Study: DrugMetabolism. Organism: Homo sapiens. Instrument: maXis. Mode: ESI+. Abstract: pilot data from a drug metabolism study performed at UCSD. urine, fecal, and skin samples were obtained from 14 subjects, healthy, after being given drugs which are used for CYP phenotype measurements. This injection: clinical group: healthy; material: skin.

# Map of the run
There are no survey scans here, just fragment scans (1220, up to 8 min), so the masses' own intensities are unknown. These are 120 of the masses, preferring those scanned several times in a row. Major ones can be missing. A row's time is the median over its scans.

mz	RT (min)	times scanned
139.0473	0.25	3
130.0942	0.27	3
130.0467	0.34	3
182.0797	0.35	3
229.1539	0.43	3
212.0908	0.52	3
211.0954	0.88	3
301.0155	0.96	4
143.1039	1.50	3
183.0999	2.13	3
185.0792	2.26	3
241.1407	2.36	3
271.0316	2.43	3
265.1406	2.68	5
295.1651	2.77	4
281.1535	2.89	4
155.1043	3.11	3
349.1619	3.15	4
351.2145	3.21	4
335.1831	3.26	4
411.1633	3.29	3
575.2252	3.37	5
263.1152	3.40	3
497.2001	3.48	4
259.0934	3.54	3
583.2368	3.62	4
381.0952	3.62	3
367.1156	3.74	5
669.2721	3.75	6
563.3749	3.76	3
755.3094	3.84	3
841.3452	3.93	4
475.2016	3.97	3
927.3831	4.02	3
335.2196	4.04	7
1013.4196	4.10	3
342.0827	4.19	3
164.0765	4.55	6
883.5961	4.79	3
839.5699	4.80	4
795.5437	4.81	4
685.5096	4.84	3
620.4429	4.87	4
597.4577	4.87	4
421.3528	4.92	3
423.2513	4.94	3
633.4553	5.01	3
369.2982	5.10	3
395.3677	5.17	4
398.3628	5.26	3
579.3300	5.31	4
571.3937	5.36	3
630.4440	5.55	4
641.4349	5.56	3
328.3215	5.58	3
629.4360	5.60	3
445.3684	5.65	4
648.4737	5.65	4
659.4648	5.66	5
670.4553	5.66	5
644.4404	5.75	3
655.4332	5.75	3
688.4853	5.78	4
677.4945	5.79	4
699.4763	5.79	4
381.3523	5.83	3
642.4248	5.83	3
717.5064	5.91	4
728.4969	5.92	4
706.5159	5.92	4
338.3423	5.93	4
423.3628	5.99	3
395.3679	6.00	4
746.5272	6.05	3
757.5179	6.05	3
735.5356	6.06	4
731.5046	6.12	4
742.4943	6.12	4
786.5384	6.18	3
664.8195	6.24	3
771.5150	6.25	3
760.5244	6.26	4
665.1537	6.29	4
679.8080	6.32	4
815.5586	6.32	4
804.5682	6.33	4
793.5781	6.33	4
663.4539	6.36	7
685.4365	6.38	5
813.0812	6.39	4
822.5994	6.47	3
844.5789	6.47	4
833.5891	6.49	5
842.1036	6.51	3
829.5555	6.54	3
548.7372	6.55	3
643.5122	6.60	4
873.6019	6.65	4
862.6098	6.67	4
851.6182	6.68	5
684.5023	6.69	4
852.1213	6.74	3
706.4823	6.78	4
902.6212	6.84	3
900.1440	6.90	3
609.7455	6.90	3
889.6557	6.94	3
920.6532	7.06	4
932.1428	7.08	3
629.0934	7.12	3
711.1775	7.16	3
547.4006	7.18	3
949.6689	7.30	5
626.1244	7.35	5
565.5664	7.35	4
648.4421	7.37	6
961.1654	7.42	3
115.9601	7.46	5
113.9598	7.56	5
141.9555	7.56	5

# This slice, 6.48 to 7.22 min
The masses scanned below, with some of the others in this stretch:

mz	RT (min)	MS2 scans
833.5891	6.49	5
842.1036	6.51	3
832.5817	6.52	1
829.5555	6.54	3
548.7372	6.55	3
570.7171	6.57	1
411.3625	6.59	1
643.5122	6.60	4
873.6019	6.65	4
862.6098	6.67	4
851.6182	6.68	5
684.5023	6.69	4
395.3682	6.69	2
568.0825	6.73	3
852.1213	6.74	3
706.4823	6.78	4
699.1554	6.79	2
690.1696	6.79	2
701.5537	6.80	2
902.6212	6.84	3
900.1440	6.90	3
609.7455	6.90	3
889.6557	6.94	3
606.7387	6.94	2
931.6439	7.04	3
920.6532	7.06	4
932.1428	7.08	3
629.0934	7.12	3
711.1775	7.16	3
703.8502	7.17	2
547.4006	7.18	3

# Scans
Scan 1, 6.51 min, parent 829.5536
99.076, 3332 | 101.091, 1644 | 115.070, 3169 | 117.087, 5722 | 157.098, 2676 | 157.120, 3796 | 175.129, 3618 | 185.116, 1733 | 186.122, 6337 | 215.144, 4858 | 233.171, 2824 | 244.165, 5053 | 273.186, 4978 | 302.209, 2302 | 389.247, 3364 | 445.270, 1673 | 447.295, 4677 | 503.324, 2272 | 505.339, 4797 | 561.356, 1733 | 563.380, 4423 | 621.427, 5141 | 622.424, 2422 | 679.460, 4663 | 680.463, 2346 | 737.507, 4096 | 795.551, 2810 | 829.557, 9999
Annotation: Tentative composition C47H83KO7P+. Another ion of the same compound would help confirm this. Estimated probability 0.57.
Peak assignments:
157.120 C9H17O2+
185.116 C10H17O3+
215.144 C15H19O+
273.186 C18H25O2+
447.295 C22H49KO4P+
829.557 precursor

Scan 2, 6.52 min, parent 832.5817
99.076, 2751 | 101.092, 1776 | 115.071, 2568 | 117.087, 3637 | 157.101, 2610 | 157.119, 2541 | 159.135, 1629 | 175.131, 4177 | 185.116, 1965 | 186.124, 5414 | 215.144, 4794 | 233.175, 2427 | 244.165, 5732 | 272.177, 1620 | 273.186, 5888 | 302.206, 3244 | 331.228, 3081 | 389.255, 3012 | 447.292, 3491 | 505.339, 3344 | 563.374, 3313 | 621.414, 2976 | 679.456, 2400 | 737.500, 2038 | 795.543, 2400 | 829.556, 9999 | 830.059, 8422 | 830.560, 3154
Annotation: Tentative composition C48H83NO8P+. A better scan would help confirm this. Estimated probability 0.73.
Peak assignments:
157.101 C12H13+
175.131 C9H19O3+
185.116 C10H17O3+
233.175 C12H25O4+
273.186 C18H25O2+
505.339 C30H50O4P+
563.374 C29H56O8P+

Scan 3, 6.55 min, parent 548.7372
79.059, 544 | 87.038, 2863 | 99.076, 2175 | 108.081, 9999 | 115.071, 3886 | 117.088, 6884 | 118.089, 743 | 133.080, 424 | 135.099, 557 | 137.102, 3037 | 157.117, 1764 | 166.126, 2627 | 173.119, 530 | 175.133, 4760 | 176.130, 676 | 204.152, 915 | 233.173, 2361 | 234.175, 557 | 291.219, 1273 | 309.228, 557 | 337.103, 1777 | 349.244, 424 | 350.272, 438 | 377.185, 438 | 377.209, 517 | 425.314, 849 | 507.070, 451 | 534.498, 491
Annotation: Small ions: 135.099 C6H15O3+, 108.081 C7H10N+.

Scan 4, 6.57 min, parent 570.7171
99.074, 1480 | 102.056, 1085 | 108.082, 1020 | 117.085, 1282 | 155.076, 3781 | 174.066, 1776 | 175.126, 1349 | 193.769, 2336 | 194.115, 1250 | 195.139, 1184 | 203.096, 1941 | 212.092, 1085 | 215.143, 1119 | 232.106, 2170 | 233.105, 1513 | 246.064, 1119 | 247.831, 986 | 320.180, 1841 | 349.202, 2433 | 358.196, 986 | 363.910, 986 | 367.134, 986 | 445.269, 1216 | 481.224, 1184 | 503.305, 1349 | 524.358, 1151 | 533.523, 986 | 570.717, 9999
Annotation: Small ions: 108.082 C7H10N+, 102.056 C4H8NO2+.

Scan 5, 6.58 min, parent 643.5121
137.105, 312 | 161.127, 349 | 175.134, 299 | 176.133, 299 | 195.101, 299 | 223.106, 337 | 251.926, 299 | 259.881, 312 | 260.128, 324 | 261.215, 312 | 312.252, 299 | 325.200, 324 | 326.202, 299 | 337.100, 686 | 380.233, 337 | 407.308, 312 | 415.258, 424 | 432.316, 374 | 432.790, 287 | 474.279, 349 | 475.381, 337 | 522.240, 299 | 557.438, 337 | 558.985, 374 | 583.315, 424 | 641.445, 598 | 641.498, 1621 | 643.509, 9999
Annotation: Tentative composition C36H69N2O7+. The selected precursor is its M+2 isotope peak.

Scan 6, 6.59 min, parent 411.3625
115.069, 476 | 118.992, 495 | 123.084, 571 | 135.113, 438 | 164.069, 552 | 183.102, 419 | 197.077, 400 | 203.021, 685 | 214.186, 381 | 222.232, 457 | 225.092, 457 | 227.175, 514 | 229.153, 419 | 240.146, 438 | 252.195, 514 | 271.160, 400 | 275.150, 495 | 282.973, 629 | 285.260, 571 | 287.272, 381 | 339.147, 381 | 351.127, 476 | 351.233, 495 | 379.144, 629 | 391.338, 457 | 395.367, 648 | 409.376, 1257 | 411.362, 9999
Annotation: Tentative composition C29H47O+. A better scan would help confirm this.

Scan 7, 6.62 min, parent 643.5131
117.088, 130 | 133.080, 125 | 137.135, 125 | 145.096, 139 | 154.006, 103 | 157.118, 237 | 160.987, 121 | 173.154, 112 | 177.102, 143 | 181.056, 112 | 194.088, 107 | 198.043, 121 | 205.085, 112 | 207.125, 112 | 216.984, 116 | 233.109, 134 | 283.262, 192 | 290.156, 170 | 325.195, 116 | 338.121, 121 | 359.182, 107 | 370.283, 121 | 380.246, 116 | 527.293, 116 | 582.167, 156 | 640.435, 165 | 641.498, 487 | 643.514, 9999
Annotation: Tentative composition C36H69N2O7+. The selected precursor is its M+2 isotope peak.

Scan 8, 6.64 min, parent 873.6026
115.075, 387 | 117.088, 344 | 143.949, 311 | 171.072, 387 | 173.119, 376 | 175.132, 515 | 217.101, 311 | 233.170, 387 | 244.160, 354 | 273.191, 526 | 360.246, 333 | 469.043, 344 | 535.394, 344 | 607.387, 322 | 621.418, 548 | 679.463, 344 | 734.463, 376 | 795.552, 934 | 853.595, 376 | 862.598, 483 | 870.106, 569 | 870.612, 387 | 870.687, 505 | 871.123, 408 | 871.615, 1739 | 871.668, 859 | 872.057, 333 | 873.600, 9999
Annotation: Losses from the precursor: HF to 853.595, C6H6 to 795.552.

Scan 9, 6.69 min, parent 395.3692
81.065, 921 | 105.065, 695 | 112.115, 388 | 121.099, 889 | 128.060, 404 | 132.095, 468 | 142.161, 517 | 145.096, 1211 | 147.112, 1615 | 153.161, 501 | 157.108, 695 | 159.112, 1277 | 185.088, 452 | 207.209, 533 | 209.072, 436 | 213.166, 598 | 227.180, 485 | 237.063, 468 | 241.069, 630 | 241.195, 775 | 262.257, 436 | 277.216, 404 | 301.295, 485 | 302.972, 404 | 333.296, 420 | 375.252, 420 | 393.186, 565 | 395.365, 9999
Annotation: Tentative composition C29H47+. A better scan would help confirm this.

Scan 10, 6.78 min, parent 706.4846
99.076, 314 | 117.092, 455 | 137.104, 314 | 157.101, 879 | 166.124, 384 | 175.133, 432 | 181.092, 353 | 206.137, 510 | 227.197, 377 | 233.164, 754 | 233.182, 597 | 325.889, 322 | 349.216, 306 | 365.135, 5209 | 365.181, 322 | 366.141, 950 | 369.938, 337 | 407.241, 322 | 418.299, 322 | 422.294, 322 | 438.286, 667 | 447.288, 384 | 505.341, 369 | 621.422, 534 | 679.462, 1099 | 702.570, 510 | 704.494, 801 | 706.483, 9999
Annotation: Small ions: 157.101 C12H13+, 117.092 C6H13O2+.

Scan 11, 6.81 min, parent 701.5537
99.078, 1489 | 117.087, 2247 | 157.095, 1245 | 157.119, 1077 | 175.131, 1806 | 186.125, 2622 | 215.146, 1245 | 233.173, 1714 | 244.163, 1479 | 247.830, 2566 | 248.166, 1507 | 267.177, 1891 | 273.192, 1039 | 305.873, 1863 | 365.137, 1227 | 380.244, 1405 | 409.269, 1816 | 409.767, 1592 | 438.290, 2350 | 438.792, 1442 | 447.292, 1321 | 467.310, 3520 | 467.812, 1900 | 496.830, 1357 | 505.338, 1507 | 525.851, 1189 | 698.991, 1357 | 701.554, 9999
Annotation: Tentative composition C38H78NaO9+. Another ion of the same compound would help confirm this. Much of the strong signal is not assigned to this ion.

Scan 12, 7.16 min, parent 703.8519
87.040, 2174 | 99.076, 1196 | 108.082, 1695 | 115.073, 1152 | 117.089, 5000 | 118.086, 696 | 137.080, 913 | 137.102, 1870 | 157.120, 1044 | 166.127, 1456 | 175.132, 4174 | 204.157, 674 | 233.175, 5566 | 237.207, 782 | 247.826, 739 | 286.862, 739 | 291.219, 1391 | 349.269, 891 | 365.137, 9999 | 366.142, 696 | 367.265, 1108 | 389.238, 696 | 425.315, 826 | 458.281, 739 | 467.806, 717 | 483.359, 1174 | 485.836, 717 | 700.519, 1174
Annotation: Small ions: 118.086 C5H12NO2+, 108.082 C7H10N+.

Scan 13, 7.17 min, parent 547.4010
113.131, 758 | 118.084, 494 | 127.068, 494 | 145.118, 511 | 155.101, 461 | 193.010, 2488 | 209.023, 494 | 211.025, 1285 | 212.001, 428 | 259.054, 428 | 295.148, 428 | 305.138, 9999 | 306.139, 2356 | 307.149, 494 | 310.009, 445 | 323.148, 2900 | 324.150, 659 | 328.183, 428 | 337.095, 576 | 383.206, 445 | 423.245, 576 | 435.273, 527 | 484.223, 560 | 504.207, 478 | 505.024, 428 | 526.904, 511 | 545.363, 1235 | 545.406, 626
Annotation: Ion C33H55O6+, likely [M+H]+ of C33H54O6; structure open. A better scan would help confirm this. Estimated probability 0.84.
Peak assignments:
113.131 C8H17+
193.010 C9H5O5+
305.138 C17H21O5+
323.148 C17H23O6+
435.273 C25H39O6+

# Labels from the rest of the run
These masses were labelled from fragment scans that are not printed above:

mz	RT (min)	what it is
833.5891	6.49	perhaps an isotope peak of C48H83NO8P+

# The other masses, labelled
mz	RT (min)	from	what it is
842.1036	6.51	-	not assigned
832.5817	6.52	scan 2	tentatively C48H83NO8P+
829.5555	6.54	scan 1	tentatively C47H83KO7P+
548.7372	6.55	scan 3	not assigned
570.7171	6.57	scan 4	not assigned
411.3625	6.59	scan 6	tentatively C29H47O+
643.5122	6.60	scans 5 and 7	perhaps an isotope peak of C36H69N2O7+
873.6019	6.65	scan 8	not assigned
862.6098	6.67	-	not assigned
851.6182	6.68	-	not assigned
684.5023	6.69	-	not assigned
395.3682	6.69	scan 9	tentatively C29H47+
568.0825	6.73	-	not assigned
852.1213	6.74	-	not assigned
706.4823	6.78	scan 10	not assigned
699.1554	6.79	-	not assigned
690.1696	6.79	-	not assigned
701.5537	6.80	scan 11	tentatively C38H78NaO9+ (the spectrum may be mixed)
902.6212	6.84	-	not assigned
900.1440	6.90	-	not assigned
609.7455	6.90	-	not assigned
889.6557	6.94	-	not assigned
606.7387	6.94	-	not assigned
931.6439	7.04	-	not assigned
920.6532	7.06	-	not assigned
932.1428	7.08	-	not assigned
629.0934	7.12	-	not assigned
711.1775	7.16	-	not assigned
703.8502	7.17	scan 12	not assigned
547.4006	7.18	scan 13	probably C33H54O6 [M+H]+